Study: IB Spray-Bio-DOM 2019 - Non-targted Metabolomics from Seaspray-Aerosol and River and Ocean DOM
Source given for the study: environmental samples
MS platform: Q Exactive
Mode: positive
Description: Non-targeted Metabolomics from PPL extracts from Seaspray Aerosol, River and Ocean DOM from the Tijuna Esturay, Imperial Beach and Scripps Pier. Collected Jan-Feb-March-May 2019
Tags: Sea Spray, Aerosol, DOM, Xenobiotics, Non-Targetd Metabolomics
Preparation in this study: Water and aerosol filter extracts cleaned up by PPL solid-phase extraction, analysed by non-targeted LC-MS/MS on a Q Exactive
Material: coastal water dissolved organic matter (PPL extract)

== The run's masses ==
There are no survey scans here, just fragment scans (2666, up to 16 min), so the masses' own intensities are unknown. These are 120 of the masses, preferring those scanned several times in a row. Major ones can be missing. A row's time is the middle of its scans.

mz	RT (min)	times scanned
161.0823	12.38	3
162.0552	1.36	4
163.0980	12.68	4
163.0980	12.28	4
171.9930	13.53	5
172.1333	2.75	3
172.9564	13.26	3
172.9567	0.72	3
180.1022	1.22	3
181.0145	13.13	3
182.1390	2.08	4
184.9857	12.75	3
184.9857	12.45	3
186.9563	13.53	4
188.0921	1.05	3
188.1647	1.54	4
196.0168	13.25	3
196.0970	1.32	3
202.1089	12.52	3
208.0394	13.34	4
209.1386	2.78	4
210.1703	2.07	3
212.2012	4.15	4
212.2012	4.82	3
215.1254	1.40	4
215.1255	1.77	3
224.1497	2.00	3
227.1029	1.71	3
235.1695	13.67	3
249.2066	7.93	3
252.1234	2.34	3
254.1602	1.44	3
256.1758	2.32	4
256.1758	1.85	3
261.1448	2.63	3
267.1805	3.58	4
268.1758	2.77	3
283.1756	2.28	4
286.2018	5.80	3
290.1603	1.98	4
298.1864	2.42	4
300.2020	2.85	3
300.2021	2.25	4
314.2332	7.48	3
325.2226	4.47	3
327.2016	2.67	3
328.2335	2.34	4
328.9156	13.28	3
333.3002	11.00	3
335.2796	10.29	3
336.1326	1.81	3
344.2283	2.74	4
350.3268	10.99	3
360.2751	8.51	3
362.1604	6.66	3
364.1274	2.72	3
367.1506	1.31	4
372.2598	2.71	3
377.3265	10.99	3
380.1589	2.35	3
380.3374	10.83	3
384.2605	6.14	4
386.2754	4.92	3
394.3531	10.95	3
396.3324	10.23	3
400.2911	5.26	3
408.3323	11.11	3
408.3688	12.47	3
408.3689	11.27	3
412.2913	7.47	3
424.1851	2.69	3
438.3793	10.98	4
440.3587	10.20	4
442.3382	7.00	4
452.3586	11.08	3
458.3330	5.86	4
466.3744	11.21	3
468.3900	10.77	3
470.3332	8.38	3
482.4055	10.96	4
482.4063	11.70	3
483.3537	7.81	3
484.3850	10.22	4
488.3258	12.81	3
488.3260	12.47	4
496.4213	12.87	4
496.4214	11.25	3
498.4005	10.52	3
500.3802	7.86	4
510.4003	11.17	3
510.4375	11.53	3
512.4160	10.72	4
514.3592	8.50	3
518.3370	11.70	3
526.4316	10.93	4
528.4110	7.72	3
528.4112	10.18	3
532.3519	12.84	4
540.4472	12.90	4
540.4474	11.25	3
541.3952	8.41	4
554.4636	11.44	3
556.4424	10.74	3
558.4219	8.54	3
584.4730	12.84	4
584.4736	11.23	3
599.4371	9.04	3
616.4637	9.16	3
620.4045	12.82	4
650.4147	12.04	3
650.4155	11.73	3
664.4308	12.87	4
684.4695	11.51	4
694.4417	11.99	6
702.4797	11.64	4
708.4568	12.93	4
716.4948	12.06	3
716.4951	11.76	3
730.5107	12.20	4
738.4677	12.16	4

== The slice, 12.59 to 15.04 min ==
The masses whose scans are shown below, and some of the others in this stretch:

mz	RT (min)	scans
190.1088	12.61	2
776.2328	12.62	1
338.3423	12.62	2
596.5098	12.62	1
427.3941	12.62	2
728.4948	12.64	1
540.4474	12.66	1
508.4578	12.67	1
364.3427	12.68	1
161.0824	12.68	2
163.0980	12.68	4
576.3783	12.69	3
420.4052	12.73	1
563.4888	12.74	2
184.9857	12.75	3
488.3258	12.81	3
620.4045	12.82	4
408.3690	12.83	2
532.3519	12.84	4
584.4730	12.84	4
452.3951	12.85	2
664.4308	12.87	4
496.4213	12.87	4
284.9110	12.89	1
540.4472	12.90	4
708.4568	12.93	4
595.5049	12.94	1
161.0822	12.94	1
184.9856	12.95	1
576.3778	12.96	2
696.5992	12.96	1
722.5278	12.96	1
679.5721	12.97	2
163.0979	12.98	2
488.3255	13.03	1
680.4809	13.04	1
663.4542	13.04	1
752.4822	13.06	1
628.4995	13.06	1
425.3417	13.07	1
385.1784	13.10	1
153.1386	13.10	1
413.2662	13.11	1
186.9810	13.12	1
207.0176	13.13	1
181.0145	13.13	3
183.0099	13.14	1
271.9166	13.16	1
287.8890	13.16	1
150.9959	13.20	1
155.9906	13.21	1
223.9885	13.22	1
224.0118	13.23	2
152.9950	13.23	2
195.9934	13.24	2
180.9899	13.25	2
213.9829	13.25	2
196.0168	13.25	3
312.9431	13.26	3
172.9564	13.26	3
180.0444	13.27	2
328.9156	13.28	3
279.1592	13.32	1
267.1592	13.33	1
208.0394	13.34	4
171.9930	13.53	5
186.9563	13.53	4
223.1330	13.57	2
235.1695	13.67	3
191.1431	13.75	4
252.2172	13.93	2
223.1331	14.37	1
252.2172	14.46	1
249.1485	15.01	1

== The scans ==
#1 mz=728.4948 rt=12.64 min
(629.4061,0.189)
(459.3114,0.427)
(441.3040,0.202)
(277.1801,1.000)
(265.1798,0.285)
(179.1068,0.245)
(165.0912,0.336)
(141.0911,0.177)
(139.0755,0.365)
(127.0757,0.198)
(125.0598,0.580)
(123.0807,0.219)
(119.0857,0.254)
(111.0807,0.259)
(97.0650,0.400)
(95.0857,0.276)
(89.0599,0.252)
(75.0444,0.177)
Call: Likely formula C39H66O11 ([M+NH4]+, ion C39H70NO11+).
Peak formulas, by exact mass:
629.4061 C37H57O8+
277.1801 C17H25O3+
265.1798 C16H25O3+
179.1068 C11H15O2+
165.0912 C10H13O2+
141.0911 C8H13O2+
139.0755 C8H11O2+
127.0757 C7H11O2+
125.0598 C7H9O2+
123.0807 C8H11O+
119.0857 C9H11+
111.0807 C7H11O+
97.0650 C6H9O+
95.0857 C7H11+
75.0444 C3H7O2+

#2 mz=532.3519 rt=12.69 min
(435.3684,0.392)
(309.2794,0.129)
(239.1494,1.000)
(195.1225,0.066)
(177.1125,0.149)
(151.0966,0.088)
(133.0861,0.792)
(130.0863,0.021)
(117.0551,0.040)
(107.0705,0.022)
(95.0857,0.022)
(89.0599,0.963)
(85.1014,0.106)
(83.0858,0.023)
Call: [M+NH4]+ of C24H50O9S; a weak lead is CCCCCCCCCCCCCCOCCOCCOCCOCCOCCOS(=O)(=O)O or something close to it. Class: Organic sulfuric acids and derivatives.
Peak formulas, by exact mass:
435.3684 C24H51O6+ loss of H3NO3S
239.1494 C10H23O6+
195.1225 C8H19O5+
177.1125 C8H17O4+
151.0966 C6H15O4+
133.0861 C6H13O3+
89.0599 C4H9O2+
85.1014 C6H13+

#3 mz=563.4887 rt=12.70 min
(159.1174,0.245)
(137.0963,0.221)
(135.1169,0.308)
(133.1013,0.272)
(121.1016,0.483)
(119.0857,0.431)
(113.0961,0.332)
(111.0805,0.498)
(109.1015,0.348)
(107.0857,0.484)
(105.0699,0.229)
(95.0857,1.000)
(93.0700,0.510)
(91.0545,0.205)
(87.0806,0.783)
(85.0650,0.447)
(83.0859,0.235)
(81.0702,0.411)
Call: Ranked ion formulas (unconfirmed): C32H67O7+ 0.75. The first would be C32H66O7 as [M+H]+. Assuming C32H67O7+: assigned ions: 159.1174 C12H15+, 137.0963 C9H13O+, 135.1169 C10H15+, 133.1013 C10H13+, 121.1016 C9H13+, 119.0857 C9H11+, 113.0961 C7H13O+, 111.0805 C7H11O+, 109.1015 C8H13+, 107.0857 C8H11+, 105.0699 C8H9+, 95.0857 C7H11+, 93.0700 C7H9+, 91.0545 C7H7+, 87.0806 C5H11O+, 85.0650 C5H9O+, 83.0859 C6H11+, 81.0702 C6H9+. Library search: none.

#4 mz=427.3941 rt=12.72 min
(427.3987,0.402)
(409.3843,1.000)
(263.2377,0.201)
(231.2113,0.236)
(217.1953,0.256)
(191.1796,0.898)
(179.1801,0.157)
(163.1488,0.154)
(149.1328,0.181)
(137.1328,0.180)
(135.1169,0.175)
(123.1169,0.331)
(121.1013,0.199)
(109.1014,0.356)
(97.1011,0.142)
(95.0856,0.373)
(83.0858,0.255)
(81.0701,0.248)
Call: Likely formula C30H50O ([M+H]+, ion C30H51O+).
Peak formulas, by exact mass:
427.3987 precursor
409.3843 C30H49+ loss of H2O
263.2377 C18H31O+ loss of C12H20
231.2113 C17H27+ loss of C13H24O
217.1953 C16H25+
191.1796 C14H23+
179.1801 C13H23+
163.1488 C12H19+
149.1328 C11H17+
137.1328 C10H17+
135.1169 C10H15+
123.1169 C9H15+
121.1013 C9H13+
109.1014 C8H13+
97.1011 C7H13+
95.0856 C7H11+
83.0858 C6H11+
81.0701 C6H9+

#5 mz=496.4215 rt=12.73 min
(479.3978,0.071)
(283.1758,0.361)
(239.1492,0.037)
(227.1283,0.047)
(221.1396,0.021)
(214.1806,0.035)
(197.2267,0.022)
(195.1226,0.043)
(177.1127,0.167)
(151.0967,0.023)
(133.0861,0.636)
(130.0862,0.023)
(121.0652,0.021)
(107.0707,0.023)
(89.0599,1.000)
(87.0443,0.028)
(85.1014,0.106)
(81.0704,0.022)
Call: Likely formula C26H54O7 ([M+NH4]+, ion C26H58NO7+). Class: Organooxygen compounds.
Peak formulas, by exact mass:
283.1758 C12H27O7+
227.1283 C12H19O4+
195.1226 C8H19O5+
85.1014 C6H13+

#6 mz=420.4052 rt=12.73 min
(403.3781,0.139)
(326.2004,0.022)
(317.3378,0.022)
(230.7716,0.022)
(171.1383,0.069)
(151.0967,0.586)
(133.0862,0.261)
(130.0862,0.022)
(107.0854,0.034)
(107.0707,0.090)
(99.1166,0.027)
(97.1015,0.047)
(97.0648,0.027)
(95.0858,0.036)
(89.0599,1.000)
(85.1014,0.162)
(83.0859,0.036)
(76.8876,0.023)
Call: [M+NH4]+ of C24H50O4; a weak lead is 2-[2-(2-octadecoxyethoxy)ethoxy]ethanol, CCCCCCCCCCCCCCCCCCOCCOCCOCCO or something close to it. Class: Organooxygen compounds.
Peak formulas, by exact mass:
403.3781 C24H51O4+ loss of NH3
171.1383 C10H19O2+
151.0967 C6H15O4+
107.0707 C4H11O3+
97.1015 C7H13+
85.1014 C6H13+

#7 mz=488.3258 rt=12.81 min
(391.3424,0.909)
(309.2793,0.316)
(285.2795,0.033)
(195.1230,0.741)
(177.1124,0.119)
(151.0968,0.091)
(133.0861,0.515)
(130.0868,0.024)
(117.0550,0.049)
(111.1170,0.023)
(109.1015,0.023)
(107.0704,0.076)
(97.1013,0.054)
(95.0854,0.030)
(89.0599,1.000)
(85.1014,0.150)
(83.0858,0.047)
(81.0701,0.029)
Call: [M+NH4]+ of C22H46O8S; probably CCCCCCCCCCCCCCOCCOCCOCCOCCOS(=O)(=O)O or a near isomer. Class: Organic sulfuric acids and derivatives.
Peak formulas, by exact mass:
391.3424 C22H47O5+ loss of H3NO3S
309.2793 C20H37O2+
195.1230 C8H19O5+
177.1124 C8H17O4+
151.0968 C6H15O4+
133.0861 C6H13O3+
117.0550 C5H9O3+
107.0704 C4H11O3+
97.1013 C7H13+
89.0599 C4H9O2+
85.1014 C6H13+
83.0858 C6H11+

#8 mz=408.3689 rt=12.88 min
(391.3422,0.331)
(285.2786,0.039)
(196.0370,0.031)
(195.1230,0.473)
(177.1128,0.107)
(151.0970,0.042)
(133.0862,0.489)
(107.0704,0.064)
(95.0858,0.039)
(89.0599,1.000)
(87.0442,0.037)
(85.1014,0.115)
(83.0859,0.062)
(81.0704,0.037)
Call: [M+NH4]+ of C22H46O5; a weak lead is 2-[2-[2-(2-tetradecoxyethoxy)ethoxy]ethoxy]ethanol, CCCCCCCCCCCCCCOCCOCCOCCOCCO or something close to it. Class: Organooxygen compounds.
Chance of each structure for C22H46O5 [M+NH4]+:
2-[2-[2-(2-tetradecoxyethoxy)ethoxy]ethoxy]ethanol, CCCCCCCCCCCCCCOCCOCCOCCOCCO (0.40)
not listed (0.60)
Peak formulas, by exact mass:
391.3422 C22H47O5+ loss of NH3
195.1230 C8H19O5+
151.0970 C6H15O4+
107.0704 C4H11O3+
85.1014 C6H13+
83.0859 C6H11+

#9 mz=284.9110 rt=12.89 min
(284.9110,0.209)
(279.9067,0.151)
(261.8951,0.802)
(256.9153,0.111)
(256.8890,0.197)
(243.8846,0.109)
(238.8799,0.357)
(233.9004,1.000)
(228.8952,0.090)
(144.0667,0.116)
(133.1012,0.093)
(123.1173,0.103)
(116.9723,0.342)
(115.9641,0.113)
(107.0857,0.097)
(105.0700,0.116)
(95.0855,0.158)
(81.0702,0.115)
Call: Reads as inorganic or metal-containing ion. A better scan would help confirm this.

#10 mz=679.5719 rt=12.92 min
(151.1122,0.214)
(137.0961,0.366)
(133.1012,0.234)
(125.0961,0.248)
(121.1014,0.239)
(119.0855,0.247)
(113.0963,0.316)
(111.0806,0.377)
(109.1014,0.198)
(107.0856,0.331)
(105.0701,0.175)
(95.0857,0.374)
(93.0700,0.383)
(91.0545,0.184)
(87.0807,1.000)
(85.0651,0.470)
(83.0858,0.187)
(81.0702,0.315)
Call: Fragments with one fitting formula: 151.1122 C10H15O+, 137.0961 C9H13O+, 133.1012 C10H13+, 125.0961 C8H13O+, 121.1014 C9H13+, 119.0855 C9H11+, 113.0963 C7H13O+, 111.0806 C7H11O+, 109.1014 C8H13+, 107.0856 C8H11+, 105.0701 C8H9+, 95.0857 C7H11+, 93.0700 C7H9+, 91.0545 C7H7+, 87.0807 C5H11O+, 85.0651 C5H9O+, 83.0858 C6H11+, 81.0702 C6H9+. Often a marker: 91.0545 (benzyl or tropylium); isomers are possible. Ranked ion formulas (unconfirmed): C38H79O9+ 0.38. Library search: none.

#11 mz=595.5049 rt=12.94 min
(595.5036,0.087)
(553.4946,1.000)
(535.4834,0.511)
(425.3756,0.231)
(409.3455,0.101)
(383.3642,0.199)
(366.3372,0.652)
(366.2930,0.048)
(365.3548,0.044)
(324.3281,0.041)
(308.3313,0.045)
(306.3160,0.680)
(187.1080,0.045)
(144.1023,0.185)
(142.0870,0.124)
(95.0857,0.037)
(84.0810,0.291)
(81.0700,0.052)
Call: Tentative composition C35H67N2O5+.
Peak formulas, by exact mass:
595.5036 precursor
553.4946 C33H65N2O4+ loss of C2H2O
535.4834 C33H63N2O3+ loss of C2H4O2
425.3756 C25H49N2O3+ loss of C10H18O2
383.3642 C23H47N2O2+
366.3372 C23H44NO2+
308.3313 C21H42N+
306.3160 C21H40N+
187.1080 C8H15N2O3+
144.1023 C7H14NO2+
142.0870 C7H12NO2+
84.0810 C5H10N+
81.0700 C6H9+

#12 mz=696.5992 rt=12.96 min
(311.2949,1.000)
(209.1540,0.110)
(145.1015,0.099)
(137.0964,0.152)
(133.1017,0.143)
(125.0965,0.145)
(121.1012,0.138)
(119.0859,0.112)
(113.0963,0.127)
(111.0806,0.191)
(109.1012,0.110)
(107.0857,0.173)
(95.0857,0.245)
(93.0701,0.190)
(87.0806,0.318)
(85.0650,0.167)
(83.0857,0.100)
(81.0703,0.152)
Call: Fragments with one fitting formula: 145.1015 C11H13+, 137.0964 C9H13O+, 133.1017 C10H13+, 125.0965 C8H13O+, 121.1012 C9H13+, 119.0859 C9H11+, 113.0963 C7H13O+, 111.0806 C7H11O+, 109.1012 C8H13+, 107.0857 C8H11+, 95.0857 C7H11+, 93.0701 C7H9+, 87.0806 C5H11O+, 85.0650 C5H9O+, 83.0857 C6H11+, 81.0703 C6H9+. No formula scored well. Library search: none.

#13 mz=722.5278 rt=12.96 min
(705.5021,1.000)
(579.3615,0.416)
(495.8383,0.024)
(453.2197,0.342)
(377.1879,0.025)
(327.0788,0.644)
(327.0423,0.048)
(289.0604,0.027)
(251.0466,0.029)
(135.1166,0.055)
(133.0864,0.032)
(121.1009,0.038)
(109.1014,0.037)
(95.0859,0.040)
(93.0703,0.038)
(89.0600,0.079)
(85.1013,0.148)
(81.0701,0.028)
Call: Tentative composition C45H73NO4P+.
Chance of each structure for C45H69O4P [M+NH4]+:
tris(4-nonylphenyl) phosphate, CCCCCCCCCc1ccc(OP(=O)(Oc2ccc(CCCCCCCCC)cc2)Oc2ccc(CCCCCCCCC)cc2)cc1 (0.20)
tris(2-nonylphenyl) phosphate, CCCCCCCCCc1ccccc1OP(=O)(Oc1ccccc1CCCCCCCCC)Oc1ccccc1CCCCCCCCC (0.05)
(3-nonylphenyl) bis(4-nonylphenyl) phosphate, CCCCCCCCCc1ccc(OP(=O)(Oc2ccc(CCCCCCCCC)cc2)Oc2cccc(CCCCCCCCC)c2)cc1 (0.03)
CC(C)CCCCCCc1ccc(OP(=O)(Oc2ccc(CCCCCCC(C)C)cc2)Oc2ccc(CCCCCCC(C)C)cc2)cc1 (in silico) (0.03)
not listed (0.69)
Peak formulas, by exact mass:
705.5021 C45H70O4P+ loss of NH3
579.3615 C36H52O4P+ loss of C9H21N
453.2197 C27H34O4P+
327.0788 C18H16O4P+
135.1166 C10H15+
85.1013 C6H13+

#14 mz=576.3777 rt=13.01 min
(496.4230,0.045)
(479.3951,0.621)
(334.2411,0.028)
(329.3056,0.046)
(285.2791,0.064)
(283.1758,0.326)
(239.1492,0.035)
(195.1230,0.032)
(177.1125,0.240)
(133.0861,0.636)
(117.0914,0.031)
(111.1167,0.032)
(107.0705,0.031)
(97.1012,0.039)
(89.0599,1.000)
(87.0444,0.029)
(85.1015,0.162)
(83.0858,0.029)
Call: [M+NH4]+ of C26H54O10S; a weak lead is CCCCCCCCCCCCCCOCCOCCOCCOCCOCCOCCOS(=O)(=O)O or something close to it. Class: Organic sulfuric acids and derivatives.
Peak formulas, by exact mass:
479.3951 C26H55O7+ loss of H3NO3S
329.3056 C20H41O3+
285.2791 C18H37O2+
283.1758 C12H27O7+
177.1125 C8H17O4+
133.0861 C6H13O3+
89.0599 C4H9O2+
85.1015 C6H13+

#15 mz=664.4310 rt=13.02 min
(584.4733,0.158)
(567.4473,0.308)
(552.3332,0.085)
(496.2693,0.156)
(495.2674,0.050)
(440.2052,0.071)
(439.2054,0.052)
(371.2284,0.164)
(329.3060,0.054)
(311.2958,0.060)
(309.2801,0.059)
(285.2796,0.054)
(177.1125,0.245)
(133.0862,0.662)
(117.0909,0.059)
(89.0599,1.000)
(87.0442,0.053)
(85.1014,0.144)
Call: [M+NH4]+ of C30H62O12S; a weak lead is CCCCCCCCCCCCCCOCCOCCOCCOCCOCCOCCOCCOCCOS(=O)(=O)O or something close to it. Class: Organic sulfuric acids and derivatives.
Peak formulas, by exact mass:
567.4473 C30H63O9+ loss of H3NO3S
371.2284 C16H35O9+
329.3060 C20H41O3+
311.2958 C20H39O2+
309.2801 C20H37O2+
285.2796 C18H37O2+
177.1125 C8H17O4+
133.0862 C6H13O3+
117.0909 C6H13O2+
89.0599 C4H9O2+
87.0442 C4H7O2+
85.1014 C6H13+

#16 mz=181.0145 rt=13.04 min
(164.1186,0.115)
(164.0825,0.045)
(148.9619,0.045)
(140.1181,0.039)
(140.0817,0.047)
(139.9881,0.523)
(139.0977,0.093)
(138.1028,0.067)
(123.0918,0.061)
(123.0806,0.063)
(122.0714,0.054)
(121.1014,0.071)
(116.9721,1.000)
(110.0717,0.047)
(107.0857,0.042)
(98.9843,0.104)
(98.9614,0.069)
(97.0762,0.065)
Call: Reads as inorganic or metal-containing ion. A better scan would help confirm this.

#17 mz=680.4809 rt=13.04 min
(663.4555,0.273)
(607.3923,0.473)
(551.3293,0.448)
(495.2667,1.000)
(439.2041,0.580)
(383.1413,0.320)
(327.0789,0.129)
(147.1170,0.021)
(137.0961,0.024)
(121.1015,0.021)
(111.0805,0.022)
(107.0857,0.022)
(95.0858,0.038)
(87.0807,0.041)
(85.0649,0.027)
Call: [M+NH4]+ of C42H63O4P, probably Tris(2,4-di-tert-butylphenyl)phosphate, CC(C)(C)c1ccc(OP(=O)(Oc2ccc(C(C)(C)C)cc2C(C)(C)C)Oc2ccc(C(C)(C)C)cc2C(C)(C)C)c(C(C)(C)C)c1.
Chance of each structure for C42H63O4P [M+NH4]+:
Tris(2,4-di-tert-butylphenyl)phosphate, CC(C)(C)c1ccc(OP(=O)(Oc2ccc(C(C)(C)C)cc2C(C)(C)C)Oc2ccc(C(C)(C)C)cc2C(C)(C)C)c(C(C)(C)C)c1 (0.83)
not listed (0.17)
Peak formulas, by exact mass:
663.4555 C42H64O4P+ loss of NH3
607.3923 C38H56O4P+ loss of C4H11N
551.3293 C34H48O4P+ loss of C8H19N
495.2667 C30H40O4P+ loss of C12H27N
439.2041 C26H32O4P+
383.1413 C22H24O4P+
327.0789 C18H16O4P+
87.0807 C5H11O+

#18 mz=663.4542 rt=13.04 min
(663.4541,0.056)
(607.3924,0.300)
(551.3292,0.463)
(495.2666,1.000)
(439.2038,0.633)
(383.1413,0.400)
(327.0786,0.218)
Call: Elutes with scan 17, and together they fit one molecule, C42H63O4P, as [M+NH4]+ there and [M+H]+ here. [M+H]+, C42H63O4P, c1c(C(C)(C)C)ccc(OP(=O)(Oc2ccc(C(C)(C)C)cc2C(C)(C)C)Oc2ccc(C(C)(C)C)cc2C(C)(C)C)c1C(C)(C)C, Tris(2,4-di-tert-butylphenyl)phosphate [level 2]. Compound class: Organic acids and derivatives / Organic phosphoric acids and derivatives.
Peak formulas, by exact mass:
663.4541 precursor
607.3924 C38H56O4P+ loss of C4H8
551.3292 C34H48O4P+ loss of C8H16
495.2666 C30H40O4P+ loss of C12H24
439.2038 C26H32O4P+
383.1413 C22H24O4P+

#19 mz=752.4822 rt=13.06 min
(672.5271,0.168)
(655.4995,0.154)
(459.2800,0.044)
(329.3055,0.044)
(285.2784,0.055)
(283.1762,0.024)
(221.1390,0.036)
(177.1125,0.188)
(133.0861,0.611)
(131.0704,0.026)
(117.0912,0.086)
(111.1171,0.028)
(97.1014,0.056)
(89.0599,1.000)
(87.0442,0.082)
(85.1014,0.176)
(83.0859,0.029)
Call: [M+NH4]+ of C34H70O14S; a weak lead is CCCCCCCCCCCCCCOCCOCCOCCOCCOCCOCCOCCOCCOCCOCCOS(=O)(=O)O or something close to it.
Peak formulas, by exact mass:
655.4995 C34H71O11+ loss of H3NO3S
459.2800 C20H43O11+
329.3055 C20H41O3+
285.2784 C18H37O2+
177.1125 C8H17O4+
133.0861 C6H13O3+
117.0912 C6H13O2+
97.1014 C7H13+
89.0599 C4H9O2+
87.0442 C4H7O2+
85.1014 C6H13+

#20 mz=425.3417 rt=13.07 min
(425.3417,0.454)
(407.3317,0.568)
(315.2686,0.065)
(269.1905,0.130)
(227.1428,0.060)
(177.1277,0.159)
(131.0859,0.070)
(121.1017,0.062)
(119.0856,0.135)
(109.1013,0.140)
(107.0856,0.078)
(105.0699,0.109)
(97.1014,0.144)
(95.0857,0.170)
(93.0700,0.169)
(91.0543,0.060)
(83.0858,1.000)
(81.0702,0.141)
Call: Ion formula C29H45O2+; adduct and structure open.
Peak formulas, by exact mass:
425.3417 precursor
407.3317 C29H43O+ loss of H2O
315.2686 C22H35O+ loss of C7H10O
269.1905 C19H25O+ loss of C10H20O
227.1428 C16H19O+ loss of C13H26O
177.1277 C12H17O+
131.0859 C10H11+
121.1017 C9H13+
119.0856 C9H11+
109.1013 C8H13+
107.0856 C8H11+
105.0699 C8H9+
97.1014 C7H13+
95.0857 C7H11+
93.0700 C7H9+
91.0543 C7H7+
83.0858 C6H11+
81.0702 C6H9+

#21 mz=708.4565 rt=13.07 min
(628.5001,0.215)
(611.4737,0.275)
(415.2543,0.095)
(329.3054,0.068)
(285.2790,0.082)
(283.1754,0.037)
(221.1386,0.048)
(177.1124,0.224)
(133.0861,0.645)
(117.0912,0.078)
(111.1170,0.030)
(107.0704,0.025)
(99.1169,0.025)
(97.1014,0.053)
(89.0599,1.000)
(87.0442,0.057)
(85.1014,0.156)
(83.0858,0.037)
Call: Likely formula C32H66O13S ([M+NH4]+, ion C32H70NO13S+). Class: Organic sulfuric acids and derivatives.
Chance of each structure for C32H66O13S [M+NH4]+:
CCCCCCCCCCCCCCOCCOCCOCCOCCOCCOCCOCCOCCOCCOS(=O)(=O)O (0.50)
not listed (0.50)
Peak formulas, by exact mass:
611.4737 C32H67O10+ loss of H3NO3S
415.2543 C18H39O10+
329.3054 C20H41O3+
285.2790 C18H37O2+
221.1386 C10H21O5+
177.1124 C8H17O4+
133.0861 C6H13O3+
117.0912 C6H13O2+
97.1014 C7H13+
89.0599 C4H9O2+
87.0442 C4H7O2+
85.1014 C6H13+

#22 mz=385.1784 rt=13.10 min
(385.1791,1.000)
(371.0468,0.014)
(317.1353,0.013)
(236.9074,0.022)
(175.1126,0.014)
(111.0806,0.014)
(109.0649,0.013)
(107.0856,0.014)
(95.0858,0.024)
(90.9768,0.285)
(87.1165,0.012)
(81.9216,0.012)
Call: Fragments with one fitting formula: 111.0806 C7H11O+, 107.0856 C8H11+, 95.0858 C7H11+. No formula scored well. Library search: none.

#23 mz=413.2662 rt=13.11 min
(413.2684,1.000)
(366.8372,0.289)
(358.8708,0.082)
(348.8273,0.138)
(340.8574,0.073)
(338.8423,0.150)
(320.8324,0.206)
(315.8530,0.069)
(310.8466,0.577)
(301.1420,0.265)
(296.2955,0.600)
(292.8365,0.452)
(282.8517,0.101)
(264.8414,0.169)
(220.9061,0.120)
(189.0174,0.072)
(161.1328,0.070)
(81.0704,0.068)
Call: Ion formula C24H38NaO4+; adduct and structure open. A better scan would help confirm this. Some main peaks are unassigned, so the spectrum may be mixed.

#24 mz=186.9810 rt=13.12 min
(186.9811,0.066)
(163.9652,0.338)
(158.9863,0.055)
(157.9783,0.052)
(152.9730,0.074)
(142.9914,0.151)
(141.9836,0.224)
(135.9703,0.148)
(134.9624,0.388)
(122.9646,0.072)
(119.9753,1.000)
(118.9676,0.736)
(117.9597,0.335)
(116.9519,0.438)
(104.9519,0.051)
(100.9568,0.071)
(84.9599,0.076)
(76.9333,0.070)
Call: Reads as inorganic or metal-containing ion.

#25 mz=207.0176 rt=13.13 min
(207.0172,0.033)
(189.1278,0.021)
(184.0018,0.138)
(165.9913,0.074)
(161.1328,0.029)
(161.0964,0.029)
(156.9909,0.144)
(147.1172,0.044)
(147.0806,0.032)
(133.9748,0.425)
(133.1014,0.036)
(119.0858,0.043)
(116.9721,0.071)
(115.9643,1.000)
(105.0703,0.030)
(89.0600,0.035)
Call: Reads as inorganic or metal-containing ion. A better scan would help confirm this.

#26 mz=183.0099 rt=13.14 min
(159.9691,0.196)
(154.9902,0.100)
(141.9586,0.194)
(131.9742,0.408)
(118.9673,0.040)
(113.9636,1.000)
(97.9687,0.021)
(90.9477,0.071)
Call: Reads as inorganic or metal-containing ion.

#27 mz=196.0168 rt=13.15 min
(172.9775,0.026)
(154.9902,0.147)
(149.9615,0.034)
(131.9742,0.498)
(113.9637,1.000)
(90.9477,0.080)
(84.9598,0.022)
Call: Reads as inorganic or metal-containing ion.

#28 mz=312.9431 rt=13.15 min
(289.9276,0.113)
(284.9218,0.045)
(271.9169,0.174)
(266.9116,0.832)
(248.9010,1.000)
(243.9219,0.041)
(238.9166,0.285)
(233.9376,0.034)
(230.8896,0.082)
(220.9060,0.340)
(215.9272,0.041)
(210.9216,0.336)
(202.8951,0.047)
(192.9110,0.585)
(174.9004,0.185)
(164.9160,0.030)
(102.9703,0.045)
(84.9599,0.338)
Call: Reads as inorganic or metal-containing ion.

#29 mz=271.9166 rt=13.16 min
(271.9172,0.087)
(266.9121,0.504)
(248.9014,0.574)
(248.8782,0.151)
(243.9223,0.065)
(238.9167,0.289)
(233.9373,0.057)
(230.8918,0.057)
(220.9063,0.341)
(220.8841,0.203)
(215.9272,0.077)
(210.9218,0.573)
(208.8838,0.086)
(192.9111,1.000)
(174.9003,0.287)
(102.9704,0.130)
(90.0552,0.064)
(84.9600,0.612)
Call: Reads as inorganic or metal-containing ion.

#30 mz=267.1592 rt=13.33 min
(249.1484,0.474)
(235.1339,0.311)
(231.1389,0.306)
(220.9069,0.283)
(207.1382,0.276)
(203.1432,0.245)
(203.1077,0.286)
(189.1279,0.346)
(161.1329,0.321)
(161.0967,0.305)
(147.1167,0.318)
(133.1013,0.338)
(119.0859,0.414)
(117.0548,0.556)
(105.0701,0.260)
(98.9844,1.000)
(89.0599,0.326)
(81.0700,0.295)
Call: Likely formula C15H22O4 ([M+H]+, ion C15H23O4+).
Peak formulas, by exact mass:
249.1484 C15H21O3+ loss of H2O
235.1339 C14H19O3+ loss of CH4O
231.1389 C15H19O2+ loss of 2 H2O
207.1382 C13H19O2+ loss of C2H4O2
203.1432 C14H19O+ loss of CH2O2 + H2O
203.1077 C13H15O2+
189.1279 C13H17O+ loss of C2H6O3
161.1329 C12H17+ loss of C3H6O4
161.0967 C11H13O+ loss of C4H10O3
147.1167 C11H15+ loss of C4H8O4
133.1013 C10H13+ loss of C5H10O4
119.0859 C9H11+ loss of C6H12O4
117.0548 C5H9O3+ loss of C10H14O
105.0701 C8H9+ loss of C7H14O4
81.0700 C6H9+ loss of C9H14O4

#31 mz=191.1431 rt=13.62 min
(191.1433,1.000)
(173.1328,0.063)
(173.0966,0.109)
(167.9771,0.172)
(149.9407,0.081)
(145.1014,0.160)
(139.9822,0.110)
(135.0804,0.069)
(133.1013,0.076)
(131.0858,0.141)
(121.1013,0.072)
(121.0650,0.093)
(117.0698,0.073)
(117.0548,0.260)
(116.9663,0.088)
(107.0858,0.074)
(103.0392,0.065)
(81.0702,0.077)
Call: Ion formula C13H19O+; adduct and structure open.
Peak formulas, by exact mass:
191.1433 precursor
173.1328 C13H17+ loss of H2O
145.1014 C11H13+ loss of C2H6O
135.0804 C9H11O+ loss of C4H8
133.1013 C10H13+ loss of C3H6O
131.0858 C10H11+ loss of C3H8O
121.1013 C9H13+ loss of C4H6O
121.0650 C8H9O+ loss of C5H10
117.0698 C9H9+ loss of C4H10O
107.0858 C8H11+ loss of C5H8O
81.0702 C6H9+ loss of C7H10O

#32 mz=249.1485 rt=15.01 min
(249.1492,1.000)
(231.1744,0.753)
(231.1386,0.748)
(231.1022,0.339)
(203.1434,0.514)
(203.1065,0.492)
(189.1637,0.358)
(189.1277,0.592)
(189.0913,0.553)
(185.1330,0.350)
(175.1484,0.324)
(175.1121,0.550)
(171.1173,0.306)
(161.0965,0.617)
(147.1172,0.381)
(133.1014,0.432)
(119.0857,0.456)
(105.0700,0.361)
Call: Likely formula C15H20O3 ([M+H]+, ion C15H21O3+). Class: Prenol lipids.
Peak formulas, by exact mass:
249.1492 precursor
231.1386 C15H19O2+ loss of H2O
203.1434 C14H19O+ loss of CH2O2
203.1065 C13H15O2+ loss of C2H6O
189.1277 C13H17O+ loss of C2H4O2
189.0913 C12H13O2+ loss of C3H8O
185.1330 C14H17+ loss of CH2O2 + H2O
175.1484 C13H19+ loss of C2H2O3
175.1121 C12H15O+ loss of C3H6O2
171.1173 C13H15+ loss of C2H6O3
161.0965 C11H13O+ loss of C4H8O2
147.1172 C11H15+ loss of C4H6O3
133.1014 C10H13+ loss of C5H8O3
119.0857 C9H11+ loss of C6H10O3
105.0700 C8H9+ loss of C7H12O3

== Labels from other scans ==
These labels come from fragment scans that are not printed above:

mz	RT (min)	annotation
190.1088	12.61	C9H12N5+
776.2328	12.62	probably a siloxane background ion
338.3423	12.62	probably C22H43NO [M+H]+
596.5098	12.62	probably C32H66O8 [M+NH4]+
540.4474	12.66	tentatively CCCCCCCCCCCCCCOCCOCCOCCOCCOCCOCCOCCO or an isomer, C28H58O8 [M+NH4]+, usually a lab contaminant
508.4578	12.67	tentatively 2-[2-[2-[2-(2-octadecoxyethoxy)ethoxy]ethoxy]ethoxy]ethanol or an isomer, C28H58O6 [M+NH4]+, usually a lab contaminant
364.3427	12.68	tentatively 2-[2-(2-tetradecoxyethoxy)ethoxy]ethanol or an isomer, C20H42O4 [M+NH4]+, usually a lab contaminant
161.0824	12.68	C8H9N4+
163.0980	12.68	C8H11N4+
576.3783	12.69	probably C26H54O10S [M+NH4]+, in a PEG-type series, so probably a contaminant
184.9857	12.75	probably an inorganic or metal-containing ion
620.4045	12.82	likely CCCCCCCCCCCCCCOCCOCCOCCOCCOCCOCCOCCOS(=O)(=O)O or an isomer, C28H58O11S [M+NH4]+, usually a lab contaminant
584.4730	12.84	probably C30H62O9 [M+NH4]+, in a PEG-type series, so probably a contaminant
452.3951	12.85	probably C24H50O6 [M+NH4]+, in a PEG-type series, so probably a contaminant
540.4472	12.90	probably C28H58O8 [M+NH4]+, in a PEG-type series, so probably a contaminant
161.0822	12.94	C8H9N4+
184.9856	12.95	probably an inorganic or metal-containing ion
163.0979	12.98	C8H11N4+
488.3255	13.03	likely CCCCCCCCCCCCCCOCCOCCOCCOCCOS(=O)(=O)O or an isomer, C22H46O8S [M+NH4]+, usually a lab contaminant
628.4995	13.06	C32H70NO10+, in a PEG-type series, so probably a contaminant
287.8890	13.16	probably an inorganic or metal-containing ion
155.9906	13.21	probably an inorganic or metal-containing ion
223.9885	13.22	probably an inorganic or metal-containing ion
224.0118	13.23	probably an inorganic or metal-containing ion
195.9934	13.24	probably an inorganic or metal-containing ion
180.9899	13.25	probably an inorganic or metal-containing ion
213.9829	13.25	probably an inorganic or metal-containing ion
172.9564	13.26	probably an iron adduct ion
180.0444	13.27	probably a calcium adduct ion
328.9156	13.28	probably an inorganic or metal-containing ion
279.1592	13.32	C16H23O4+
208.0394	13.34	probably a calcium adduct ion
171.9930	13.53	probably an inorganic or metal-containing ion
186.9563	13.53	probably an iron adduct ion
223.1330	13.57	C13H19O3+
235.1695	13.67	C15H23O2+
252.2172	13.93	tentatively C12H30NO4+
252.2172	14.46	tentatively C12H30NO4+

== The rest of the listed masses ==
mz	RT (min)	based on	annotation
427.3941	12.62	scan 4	probably C30H50O [M+H]+
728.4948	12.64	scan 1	probably C39H66O11 [M+NH4]+
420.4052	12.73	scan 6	tentatively 2-[2-(2-octadecoxyethoxy)ethoxy]ethanol or an isomer, C24H50O4 [M+NH4]+, usually a lab contaminant
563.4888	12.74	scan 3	unknown
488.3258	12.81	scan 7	likely CCCCCCCCCCCCCCOCCOCCOCCOCCOS(=O)(=O)O or an isomer, C22H46O8S [M+NH4]+, usually a lab contaminant
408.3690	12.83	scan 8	tentatively 2-[2-[2-(2-tetradecoxyethoxy)ethoxy]ethoxy]ethanol or an isomer, C22H46O5 [M+NH4]+, usually a lab contaminant
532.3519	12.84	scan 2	tentatively CCCCCCCCCCCCCCOCCOCCOCCOCCOCCOS(=O)(=O)O or an isomer, C24H50O9S [M+NH4]+, usually a lab contaminant
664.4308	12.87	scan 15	tentatively CCCCCCCCCCCCCCOCCOCCOCCOCCOCCOCCOCCOCCOS(=O)(=O)O or an isomer, C30H62O12S [M+NH4]+, usually a lab contaminant
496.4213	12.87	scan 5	probably C26H54O7 [M+NH4]+, in a PEG-type series, so probably a contaminant
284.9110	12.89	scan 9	probably an inorganic or metal-containing ion
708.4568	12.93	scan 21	probably C32H66O13S [M+NH4]+, in a PEG-type series, so probably a contaminant
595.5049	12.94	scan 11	tentatively C35H67N2O5+
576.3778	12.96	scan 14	tentatively CCCCCCCCCCCCCCOCCOCCOCCOCCOCCOCCOS(=O)(=O)O or an isomer, C26H54O10S [M+NH4]+, usually a lab contaminant
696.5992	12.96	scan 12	unknown
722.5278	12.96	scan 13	tentatively C45H73NO4P+
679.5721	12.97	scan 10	unknown
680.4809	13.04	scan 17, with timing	probably [M+NH4]+ of the molecule that gives 663.4542 (putatively Tris(2,4-di-tert-butylphenyl)phosphate), usually a lab contaminant
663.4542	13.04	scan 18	putatively Tris(2,4-di-tert-butylphenyl)phosphate, C42H63O4P [M+H]+, usually a lab contaminant
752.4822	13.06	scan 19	tentatively CCCCCCCCCCCCCCOCCOCCOCCOCCOCCOCCOCCOCCOCCOCCOS(=O)(=O)O or an isomer, C34H70O14S [M+NH4]+, usually a lab contaminant
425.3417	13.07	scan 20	C29H45O2+
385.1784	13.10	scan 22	unknown
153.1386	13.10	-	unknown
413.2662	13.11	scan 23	probably C24H38NaO4+ (the spectrum may be mixed)
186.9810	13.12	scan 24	probably an inorganic or metal-containing ion
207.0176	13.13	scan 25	probably an inorganic or metal-containing ion
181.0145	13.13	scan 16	probably an inorganic or metal-containing ion
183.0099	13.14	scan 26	probably an inorganic or metal-containing ion
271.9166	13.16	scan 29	probably an inorganic or metal-containing ion
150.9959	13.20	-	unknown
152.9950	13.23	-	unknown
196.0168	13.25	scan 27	probably an inorganic or metal-containing ion
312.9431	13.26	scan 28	probably an inorganic or metal-containing ion
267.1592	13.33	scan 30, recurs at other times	probably C15H22O4 [M+H]+ (perhaps background, or a peak's tail)
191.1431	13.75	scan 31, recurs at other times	C13H19O+ (perhaps background, or a peak's tail)
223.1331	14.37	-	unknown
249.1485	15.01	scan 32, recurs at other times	probably C15H20O3 [M+H]+ (perhaps background, or a peak's tail)

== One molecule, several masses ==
- At 13.04 min, 2 masses probably come from one molecule, putatively Tris(2,4-di-tert-butylphenyl)phosphate (C42H63O4P), usually a lab contaminant: 663.4542 [M+H]+ and 680.4809 [M+NH4]+.